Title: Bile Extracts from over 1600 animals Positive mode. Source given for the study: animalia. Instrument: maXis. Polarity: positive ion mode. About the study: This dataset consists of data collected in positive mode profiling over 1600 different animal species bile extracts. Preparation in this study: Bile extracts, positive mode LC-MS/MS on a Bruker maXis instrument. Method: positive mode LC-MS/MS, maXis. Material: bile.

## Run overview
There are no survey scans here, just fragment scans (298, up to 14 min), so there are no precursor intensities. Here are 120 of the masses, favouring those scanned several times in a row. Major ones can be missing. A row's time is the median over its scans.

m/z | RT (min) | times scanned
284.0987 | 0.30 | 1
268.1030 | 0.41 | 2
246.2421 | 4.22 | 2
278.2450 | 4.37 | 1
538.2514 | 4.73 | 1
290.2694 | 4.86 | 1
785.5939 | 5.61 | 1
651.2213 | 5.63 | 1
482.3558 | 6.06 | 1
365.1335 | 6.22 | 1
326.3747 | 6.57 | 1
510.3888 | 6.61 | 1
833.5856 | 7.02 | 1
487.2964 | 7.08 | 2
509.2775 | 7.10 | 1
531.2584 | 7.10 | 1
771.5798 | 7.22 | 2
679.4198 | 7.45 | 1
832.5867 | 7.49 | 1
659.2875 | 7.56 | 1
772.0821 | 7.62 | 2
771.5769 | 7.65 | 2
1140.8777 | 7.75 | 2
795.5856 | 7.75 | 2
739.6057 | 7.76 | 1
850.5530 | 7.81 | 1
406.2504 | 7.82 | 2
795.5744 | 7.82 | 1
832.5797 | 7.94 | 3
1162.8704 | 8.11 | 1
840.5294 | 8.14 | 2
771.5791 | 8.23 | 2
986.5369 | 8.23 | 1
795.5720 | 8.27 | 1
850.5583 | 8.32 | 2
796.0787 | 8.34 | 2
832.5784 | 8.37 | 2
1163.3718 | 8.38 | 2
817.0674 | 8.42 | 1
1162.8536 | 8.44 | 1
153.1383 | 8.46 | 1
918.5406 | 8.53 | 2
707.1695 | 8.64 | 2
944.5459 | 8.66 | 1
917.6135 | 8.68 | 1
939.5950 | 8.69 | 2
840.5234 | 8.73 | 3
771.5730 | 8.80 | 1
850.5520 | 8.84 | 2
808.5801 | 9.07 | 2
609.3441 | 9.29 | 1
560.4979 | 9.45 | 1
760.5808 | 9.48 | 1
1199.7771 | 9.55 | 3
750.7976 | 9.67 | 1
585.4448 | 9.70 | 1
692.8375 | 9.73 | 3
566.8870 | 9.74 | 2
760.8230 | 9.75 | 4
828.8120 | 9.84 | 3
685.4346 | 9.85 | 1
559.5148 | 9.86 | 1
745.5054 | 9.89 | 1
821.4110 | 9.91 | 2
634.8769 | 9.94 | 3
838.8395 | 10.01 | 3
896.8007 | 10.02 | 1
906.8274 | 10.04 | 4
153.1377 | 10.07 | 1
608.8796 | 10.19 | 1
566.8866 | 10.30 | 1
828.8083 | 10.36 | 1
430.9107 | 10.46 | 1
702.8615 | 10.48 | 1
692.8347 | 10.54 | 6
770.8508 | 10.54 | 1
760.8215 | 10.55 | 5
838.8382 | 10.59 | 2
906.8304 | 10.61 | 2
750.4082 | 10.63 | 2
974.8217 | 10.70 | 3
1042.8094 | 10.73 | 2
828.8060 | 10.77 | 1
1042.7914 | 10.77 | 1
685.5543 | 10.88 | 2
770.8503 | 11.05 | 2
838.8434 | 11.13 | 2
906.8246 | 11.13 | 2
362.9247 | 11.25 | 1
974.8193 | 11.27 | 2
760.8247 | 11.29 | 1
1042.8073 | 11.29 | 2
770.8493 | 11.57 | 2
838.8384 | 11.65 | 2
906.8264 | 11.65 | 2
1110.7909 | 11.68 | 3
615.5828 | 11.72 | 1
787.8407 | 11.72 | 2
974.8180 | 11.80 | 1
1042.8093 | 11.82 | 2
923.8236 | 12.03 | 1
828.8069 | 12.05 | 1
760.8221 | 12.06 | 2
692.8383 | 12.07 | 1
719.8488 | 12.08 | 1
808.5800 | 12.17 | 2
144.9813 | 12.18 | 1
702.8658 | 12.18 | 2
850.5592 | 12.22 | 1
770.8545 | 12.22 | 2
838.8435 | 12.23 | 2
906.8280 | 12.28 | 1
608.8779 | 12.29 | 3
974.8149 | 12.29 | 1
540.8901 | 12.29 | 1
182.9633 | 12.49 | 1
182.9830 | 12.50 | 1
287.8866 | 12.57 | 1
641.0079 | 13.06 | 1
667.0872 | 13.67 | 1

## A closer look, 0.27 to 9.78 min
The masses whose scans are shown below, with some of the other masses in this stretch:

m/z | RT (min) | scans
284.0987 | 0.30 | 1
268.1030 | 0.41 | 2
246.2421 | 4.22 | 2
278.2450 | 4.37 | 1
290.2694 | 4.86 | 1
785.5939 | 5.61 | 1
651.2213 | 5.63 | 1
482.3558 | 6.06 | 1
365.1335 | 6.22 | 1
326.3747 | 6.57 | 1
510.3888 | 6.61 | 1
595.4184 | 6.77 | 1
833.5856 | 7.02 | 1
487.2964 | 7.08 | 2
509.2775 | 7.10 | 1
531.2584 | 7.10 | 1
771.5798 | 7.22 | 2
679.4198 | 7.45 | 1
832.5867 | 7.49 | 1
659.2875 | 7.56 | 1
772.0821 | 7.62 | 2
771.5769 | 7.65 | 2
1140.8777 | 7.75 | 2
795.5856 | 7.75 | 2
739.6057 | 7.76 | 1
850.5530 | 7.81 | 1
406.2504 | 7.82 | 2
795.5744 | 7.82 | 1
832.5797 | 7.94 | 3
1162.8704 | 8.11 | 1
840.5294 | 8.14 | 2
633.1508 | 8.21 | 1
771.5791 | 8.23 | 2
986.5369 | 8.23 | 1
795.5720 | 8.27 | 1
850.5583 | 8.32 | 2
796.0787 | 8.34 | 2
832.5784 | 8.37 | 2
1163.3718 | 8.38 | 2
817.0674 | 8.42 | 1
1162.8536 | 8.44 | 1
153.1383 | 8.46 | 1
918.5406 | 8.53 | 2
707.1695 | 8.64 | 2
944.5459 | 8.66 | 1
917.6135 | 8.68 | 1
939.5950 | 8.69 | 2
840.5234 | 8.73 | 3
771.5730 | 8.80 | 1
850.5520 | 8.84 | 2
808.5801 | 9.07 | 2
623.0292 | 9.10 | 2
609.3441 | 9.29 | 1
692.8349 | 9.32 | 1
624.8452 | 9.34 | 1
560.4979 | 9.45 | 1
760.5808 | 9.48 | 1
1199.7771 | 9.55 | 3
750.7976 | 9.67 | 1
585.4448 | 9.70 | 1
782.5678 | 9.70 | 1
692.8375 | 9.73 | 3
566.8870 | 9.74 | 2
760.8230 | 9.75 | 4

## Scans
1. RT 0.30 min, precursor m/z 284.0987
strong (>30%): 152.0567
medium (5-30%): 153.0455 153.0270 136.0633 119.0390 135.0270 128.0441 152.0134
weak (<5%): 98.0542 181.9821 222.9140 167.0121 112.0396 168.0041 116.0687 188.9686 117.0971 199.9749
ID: [M+H]+ of C10H13N5O5; a weak lead is Guanosine, Nc1nc2c(ncn2C2OC(CO)C(O)C2O)c(=O)[nH]1 or something close to it.
Peaks: 112.0396 = C5H6NO2+ (loss of C5H8N4O3); 128.0441 = C4H6N3O2+ (loss of C6H8N2O3); 152.0567 = C5H6N5O+ (loss of C5H8O4)
Chance of each structure for C10H13N5O5 [M+H]+: Guanosine, Nc1nc2c(ncn2C2OC(CO)C(O)C2O)c(=O)[nH]1 (0.17); not listed (0.83)

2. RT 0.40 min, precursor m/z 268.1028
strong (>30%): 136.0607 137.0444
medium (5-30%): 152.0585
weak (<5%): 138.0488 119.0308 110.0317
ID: Tentatively Adenosine, Nc1ncnc2c1ncn2C1OC(CO)C(O)C1O (C10H13N5O4, [M+H]+). Likely class: Purine nucleosides.
Peaks: 137.0444 = C5H5N4O+ (loss of C5H9NO3)
Chance of each structure for C10H13N5O4 [M+H]+: Adenosine, Nc1ncnc2c1ncn2C1OC(CO)C(O)C1O (0.65); 2'-Deoxyguanosine, N=c1nc(O)c2ncn(C3CC(O)C(CO)O3)c2[nH]1 (0.03); not listed (0.32)

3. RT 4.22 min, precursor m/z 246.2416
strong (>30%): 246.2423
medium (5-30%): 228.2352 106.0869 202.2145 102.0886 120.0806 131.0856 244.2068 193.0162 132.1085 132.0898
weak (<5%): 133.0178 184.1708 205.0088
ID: Best ion formula, uncertain: C14H32NO2+.

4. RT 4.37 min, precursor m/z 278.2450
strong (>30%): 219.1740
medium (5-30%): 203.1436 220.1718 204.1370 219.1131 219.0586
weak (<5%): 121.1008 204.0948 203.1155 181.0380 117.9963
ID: Best ion formula, uncertain: C18H32NO+. Likely class: Benzene and substituted derivatives.
Peaks: 121.1008 = C9H13+ (loss of C9H19NO); 219.1740 = C15H23O+ (loss of C3H9N)

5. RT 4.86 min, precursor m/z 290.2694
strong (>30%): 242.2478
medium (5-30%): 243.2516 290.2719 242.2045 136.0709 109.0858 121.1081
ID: Best ion formula, uncertain: C16H36NO3+. A better scan would help confirm this.
Peaks: 242.2478 = C15H32NO+ (loss of CH4O2); 290.2719 = C16H36NO3+ (precursor)

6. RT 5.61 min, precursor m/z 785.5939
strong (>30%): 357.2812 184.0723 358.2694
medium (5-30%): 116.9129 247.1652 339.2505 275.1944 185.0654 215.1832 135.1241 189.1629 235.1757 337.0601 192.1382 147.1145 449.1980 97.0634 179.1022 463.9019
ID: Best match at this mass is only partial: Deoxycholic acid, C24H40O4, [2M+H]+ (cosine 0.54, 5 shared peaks).

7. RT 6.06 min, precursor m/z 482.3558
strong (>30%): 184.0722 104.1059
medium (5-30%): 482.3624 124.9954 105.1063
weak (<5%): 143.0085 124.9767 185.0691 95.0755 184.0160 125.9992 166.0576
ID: Probably LPC O-16:0, C24H52NO6P, as [M+H]+.
Peaks: 104.1059 = C5H14NO+; 184.0722 = C5H15NO4P+; 482.3624 = C24H53NO6P+ (precursor)

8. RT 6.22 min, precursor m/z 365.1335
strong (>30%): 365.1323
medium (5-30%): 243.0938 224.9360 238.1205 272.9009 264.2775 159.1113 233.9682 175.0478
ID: Best ion formula, uncertain: C20H22NaO5+. A better scan would help confirm this.

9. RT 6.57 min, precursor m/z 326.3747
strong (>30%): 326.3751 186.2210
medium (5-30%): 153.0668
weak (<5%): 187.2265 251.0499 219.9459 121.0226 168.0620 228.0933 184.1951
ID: [M]+ of C22H48N; a weak lead is Didecyl-dimethylammonium, CCCCCCCCCC[N+](C)(C)CCCCCCCCCC or something close to it.
Peaks: 186.2210 = C12H28N+ (loss of C10H20); 326.3751 = C22H48N+ (precursor)

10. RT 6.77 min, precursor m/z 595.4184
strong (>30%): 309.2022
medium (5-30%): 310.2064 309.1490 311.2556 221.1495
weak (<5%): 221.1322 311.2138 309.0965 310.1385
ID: Best ion formula, uncertain: C32H60NaO8+.
Peaks: 221.1322 = C17H17+; 221.1495 = C12H22NaO2+; 309.2022 = C16H30NaO4+

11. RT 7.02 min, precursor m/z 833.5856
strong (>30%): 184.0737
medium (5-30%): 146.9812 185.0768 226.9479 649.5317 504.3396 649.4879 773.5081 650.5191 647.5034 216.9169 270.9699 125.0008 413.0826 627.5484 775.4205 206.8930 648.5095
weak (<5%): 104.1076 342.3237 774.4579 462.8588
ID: Probably PC 40:7, C48H82NO8P, as [M+H]+. The selected precursor is its M+1 isotope peak.

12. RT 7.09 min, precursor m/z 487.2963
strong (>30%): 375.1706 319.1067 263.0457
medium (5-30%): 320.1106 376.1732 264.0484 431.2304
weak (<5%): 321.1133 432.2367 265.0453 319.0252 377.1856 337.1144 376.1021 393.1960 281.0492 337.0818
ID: Tentatively CC(C)(C)c1cc2c(c(C(C)(C)C)c1)OP(=O)(O)Oc1c(cc(C(C)(C)C)cc1C(C)(C)C)C2 (C29H43O4P, [M+H]+).
Peaks: 263.0457 = C13H12O4P+; 319.1067 = C17H20O4P+ (loss of C12H24); 375.1706 = C21H28O4P+ (loss of C8H16); 431.2304 = C25H36O4P+ (loss of C4H8)
Chance of each structure for C29H43O4P [M+H]+: CC(C)(C)c1cc2c(c(C(C)(C)C)c1)OP(=O)(O)Oc1c(cc(C(C)(C)C)cc1C(C)(C)C)C2 (0.57); not listed (0.43)

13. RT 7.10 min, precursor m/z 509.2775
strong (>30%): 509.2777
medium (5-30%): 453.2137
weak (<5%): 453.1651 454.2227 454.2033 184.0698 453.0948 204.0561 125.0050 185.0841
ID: Appears at about the same time as scan 12, and the two masses fit one molecule, C29H43O4P, as [M+H]+ there and [M+Na]+ here. Tentatively CC(C)(C)c1cc2c(c(C(C)(C)C)c1)OP(=O)(O)Oc1c(cc(C(C)(C)C)cc1C(C)(C)C)C2 (C29H43O4P, [M+Na]+). Another ion of the same compound would help confirm this.
Peaks: 453.2137 = C25H35NaO4P+ (loss of C4H8); 509.2777 = C29H43NaO4P+ (precursor)

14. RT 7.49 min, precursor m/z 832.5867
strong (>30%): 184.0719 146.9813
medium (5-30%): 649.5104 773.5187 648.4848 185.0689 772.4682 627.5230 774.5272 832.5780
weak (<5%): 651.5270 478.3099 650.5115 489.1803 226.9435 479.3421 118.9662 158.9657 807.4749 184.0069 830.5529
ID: Likely formula C48H82NO8P ([M+H]+, ion C48H83NO8P+). Likely class: Glycerophospholipids.
Peaks: 184.0719 = C5H15NO4P+; 478.3099 = C27H45NO4P+; 832.5780 = C48H83NO8P+ (precursor)

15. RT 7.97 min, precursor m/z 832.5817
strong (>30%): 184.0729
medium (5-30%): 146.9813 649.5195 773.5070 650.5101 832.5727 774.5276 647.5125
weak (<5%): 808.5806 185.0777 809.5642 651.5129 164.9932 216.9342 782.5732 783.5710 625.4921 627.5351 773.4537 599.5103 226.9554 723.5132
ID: Best ion formula, uncertain: C46H84NNaO8P+. Likely class: Glycerophospholipids.
Peaks: 146.9813 = C2H5NaO4P+; 773.5070 = C43H75NaO8P+ (loss of C3H9N); 832.5727 = C46H84NNaO8P+ (precursor)

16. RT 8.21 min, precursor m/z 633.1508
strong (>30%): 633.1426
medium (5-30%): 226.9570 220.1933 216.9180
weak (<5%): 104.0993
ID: Reads as siloxane background ion. A better scan would help confirm this.

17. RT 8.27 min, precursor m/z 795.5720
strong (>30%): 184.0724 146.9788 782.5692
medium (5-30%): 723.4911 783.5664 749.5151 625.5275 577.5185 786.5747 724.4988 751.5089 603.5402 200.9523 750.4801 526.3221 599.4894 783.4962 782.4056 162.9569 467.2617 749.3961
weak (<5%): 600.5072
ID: Best ion formula, uncertain: C45H81NO8P+.

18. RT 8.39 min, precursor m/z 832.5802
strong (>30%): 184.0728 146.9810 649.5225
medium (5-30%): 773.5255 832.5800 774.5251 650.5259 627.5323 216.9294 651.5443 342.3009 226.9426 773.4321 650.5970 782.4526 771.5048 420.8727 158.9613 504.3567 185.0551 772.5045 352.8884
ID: Best ion formula, uncertain: C48H83NO8P+.
Peaks: 184.0728 = C5H15NO4P+; 342.3009 = C20H40NO3+; 627.5323 = C41H71O4+; 649.5225 = C43H69O4+ (loss of C5H14NO4P); 832.5800 = C48H83NO8P+ (precursor)

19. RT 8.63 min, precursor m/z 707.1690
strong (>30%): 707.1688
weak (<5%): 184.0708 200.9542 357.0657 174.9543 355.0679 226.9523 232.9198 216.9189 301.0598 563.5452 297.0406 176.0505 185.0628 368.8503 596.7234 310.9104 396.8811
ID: Reads as siloxane background ion. A better scan would help confirm this.

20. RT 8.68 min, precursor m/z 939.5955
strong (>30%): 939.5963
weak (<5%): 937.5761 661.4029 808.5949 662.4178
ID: Best ion formula, uncertain: C56H84NaO10+.

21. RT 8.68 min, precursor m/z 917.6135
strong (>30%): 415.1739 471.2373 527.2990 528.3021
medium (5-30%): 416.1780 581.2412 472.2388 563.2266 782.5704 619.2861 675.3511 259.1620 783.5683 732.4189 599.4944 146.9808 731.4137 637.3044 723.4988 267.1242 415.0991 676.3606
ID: Tentatively CC(C)(C)c1cc(CCC(=O)OCC(CO)(COC(=O)CCc2cc(C(C)(C)C)c(O)c(C(C)(C)C)c2)COC(=O)CCc2cc(C(C)(C)C)c(O)c(C(C)(C)C)c2)cc(C(C)(C)C)c1O (C56H84O10, [M+H]+). A better scan would help confirm this.
Peaks: 267.1242 = C14H19O5+; 415.1739 = C23H27O7+; 471.2373 = C27H35O7+; 527.2990 = C31H43O7+; 563.2266 = C32H35O9+; 581.2412 = C32H37O10+; 619.2861 = C36H43O9+; 637.3044 = C36H45O10+; 675.3511 = C40H51O9+; 731.4137 = C44H59O9+ (loss of C12H26O)
Chance of each structure for C56H84O10 [M+H]+: CC(C)(C)c1cc(CCC(=O)OCC(CO)(COC(=O)CCc2cc(C(C)(C)C)c(O)c(C(C)(C)C)c2)COC(=O)CCc2cc(C(C)(C)C)c(O)c(C(C)(C)C)c2)cc(C(C)(C)C)c1O (0.68); not listed (0.32)

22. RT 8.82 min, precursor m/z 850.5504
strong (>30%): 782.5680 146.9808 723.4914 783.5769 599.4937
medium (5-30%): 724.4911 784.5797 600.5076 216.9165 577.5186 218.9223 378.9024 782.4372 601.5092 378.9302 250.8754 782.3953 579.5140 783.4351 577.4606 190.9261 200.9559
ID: Best ion formula, uncertain: C45H82NNaO10P+. Another ion of the same compound would help confirm this.
Peaks: 146.9808 = C2H5NaO4P+; 200.9559 = C4H3NaO6P+

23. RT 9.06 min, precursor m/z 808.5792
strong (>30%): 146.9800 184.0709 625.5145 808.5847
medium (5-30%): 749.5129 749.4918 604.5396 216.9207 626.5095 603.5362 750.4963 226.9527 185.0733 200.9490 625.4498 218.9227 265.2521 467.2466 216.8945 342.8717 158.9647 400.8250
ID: Best ion formula, uncertain: C46H83NO8P+.

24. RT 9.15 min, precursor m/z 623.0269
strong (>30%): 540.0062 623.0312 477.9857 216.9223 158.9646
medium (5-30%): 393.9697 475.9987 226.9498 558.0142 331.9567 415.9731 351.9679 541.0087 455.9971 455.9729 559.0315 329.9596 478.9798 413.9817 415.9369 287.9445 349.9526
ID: Reads as inorganic or metal-containing ion. A better scan would help confirm this.

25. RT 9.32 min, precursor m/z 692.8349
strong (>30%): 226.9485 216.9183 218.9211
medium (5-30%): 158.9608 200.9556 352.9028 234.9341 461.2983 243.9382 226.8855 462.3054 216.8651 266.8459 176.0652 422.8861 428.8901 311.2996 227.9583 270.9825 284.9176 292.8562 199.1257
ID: Reads as inorganic or metal-containing ion.

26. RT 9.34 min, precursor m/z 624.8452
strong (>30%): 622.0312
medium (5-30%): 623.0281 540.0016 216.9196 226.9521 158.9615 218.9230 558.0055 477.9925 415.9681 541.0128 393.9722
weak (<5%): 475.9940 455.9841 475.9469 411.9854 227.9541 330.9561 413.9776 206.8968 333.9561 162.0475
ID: Reads as inorganic or metal-containing ion. A better scan would help confirm this.

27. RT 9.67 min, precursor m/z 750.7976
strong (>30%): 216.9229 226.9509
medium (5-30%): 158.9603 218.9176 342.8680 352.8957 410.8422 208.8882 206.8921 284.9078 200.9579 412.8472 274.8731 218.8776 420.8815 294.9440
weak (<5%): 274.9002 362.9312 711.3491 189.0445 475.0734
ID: Probably not a sample metabolite as such: salt cluster ion, C9H9O18Cl2Na12+.

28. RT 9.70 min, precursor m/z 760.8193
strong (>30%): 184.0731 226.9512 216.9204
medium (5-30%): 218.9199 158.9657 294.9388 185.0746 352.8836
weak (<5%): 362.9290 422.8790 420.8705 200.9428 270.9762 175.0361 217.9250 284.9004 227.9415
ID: Probably not a sample metabolite as such: salt cluster ion, C10H10O20ClNa12+. A better scan would help confirm this.

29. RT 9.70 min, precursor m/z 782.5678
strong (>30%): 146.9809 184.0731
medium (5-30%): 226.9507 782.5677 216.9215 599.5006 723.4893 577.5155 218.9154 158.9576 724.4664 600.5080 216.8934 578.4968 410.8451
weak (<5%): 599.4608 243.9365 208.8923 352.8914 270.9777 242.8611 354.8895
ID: Best ion formula, uncertain: C44H81NO8P+.

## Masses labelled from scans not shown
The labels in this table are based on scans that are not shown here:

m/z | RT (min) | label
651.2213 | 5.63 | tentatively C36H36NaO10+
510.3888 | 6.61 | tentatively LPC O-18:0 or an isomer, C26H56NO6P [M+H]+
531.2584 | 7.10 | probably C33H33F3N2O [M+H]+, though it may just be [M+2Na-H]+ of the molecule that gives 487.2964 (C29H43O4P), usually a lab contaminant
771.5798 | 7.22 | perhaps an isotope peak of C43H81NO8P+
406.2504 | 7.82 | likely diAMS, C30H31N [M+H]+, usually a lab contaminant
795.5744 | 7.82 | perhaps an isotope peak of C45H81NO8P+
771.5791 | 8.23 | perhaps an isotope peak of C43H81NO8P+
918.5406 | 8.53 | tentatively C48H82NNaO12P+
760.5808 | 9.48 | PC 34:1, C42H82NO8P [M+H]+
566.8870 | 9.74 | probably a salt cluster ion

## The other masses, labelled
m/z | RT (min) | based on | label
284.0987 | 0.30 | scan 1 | tentatively Guanosine or an isomer, C10H13N5O5 [M+H]+
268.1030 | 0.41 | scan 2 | tentatively Adenosine, C10H13N5O4 [M+H]+
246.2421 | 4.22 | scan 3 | tentatively C14H32NO2+
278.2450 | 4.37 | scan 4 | tentatively C18H32NO+
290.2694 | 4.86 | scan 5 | tentatively C16H36NO3+
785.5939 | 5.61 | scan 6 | unknown
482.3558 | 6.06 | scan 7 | likely LPC O-16:0, C24H52NO6P [M+H]+
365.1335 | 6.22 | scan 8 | tentatively C20H22NaO5+
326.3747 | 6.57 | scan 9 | tentatively Didecyl-dimethylammonium or an isomer, C22H48N [M]+, usually a lab contaminant
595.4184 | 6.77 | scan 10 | tentatively C32H60NaO8+
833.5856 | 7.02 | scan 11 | perhaps an isotope peak of C48H83NO8P+
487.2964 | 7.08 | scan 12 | tentatively CC(C)(C)c1cc2c(c(C(C)(C)C)c1)OP(=O)(O)Oc1c(cc(C(C)(C)C)cc1C(C)(C)C)C2, C29H43O4P [M+H]+, usually a lab contaminant
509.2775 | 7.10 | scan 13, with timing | probably [M+Na]+ of the molecule that gives 487.2964 (C29H43O4P), usually a lab contaminant
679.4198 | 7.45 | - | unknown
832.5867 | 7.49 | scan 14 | probably C48H82NO8P [M+H]+
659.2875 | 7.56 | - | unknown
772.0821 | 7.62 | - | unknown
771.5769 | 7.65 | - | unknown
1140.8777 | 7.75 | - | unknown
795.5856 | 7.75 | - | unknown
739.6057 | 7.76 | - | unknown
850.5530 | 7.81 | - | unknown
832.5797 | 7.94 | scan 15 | tentatively C46H84NNaO8P+
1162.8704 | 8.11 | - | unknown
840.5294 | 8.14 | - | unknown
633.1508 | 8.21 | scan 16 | probably a siloxane background ion
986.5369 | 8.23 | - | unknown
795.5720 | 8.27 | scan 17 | perhaps an isotope peak of C45H81NO8P+
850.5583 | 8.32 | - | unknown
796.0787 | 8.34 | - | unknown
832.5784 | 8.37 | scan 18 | tentatively C48H83NO8P+
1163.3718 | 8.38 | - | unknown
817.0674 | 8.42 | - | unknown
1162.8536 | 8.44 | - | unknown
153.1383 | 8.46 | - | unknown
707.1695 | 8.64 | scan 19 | probably a siloxane background ion
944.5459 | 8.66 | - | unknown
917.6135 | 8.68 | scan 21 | tentatively CC(C)(C)c1cc(CCC(=O)OCC(CO)(COC(=O)CCc2cc(C(C)(C)C)c(O)c(C(C)(C)C)c2)COC(=O)CCc2cc(C(C)(C)C)c(O)c(C(C)(C)C)c2)cc(C(C)(C)C)c1O, C56H84O10 [M+H]+, usually a lab contaminant
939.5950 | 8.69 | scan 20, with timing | probably [M+Na]+ of the molecule that gives 917.6135 (C56H84O10), usually a lab contaminant
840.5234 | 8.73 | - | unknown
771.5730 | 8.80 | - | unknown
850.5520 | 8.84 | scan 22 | tentatively C45H82NNaO10P+
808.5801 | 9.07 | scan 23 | tentatively C46H83NO8P+
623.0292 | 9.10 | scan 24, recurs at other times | probably an inorganic or metal-containing ion (perhaps background, or a peak's tail)
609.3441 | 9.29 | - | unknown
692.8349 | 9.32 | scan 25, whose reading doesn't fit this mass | unknown
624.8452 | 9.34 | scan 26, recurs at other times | probably an inorganic or metal-containing ion (perhaps background, or a peak's tail)
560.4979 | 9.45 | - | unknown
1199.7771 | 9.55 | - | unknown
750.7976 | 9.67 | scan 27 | probably a salt cluster ion
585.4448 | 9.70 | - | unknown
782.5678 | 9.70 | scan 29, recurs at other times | tentatively C44H81NO8P+ (perhaps background, or a peak's tail)
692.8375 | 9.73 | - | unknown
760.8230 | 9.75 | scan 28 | probably a salt cluster ion

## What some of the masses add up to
- At 7.08 min, 2 masses probably come from one molecule, tentatively CC(C)(C)c1cc2c(c(C(C)(C)C)c1)OP(=O)(O)Oc1c(cc(C(C)(C)C)cc1C(C)(C)C)C2 (C29H43O4P), usually a lab contaminant: 487.2964 [M+H]+ and 509.2775 [M+Na]+.
- At 8.68 min, 2 masses probably come from one molecule, tentatively CC(C)(C)c1cc(CCC(=O)OCC(CO)(COC(=O)CCc2cc(C(C)(C)C)c(O)c(C(C)(C)C)c2)COC(=O)CCc2cc(C(C)(C)C)c(O)c(C(C)(C)C)c2)cc(C(C)(C)C)c1O (C56H84O10), usually a lab contaminant: 917.6135 [M+H]+ and 939.5950 [M+Na]+.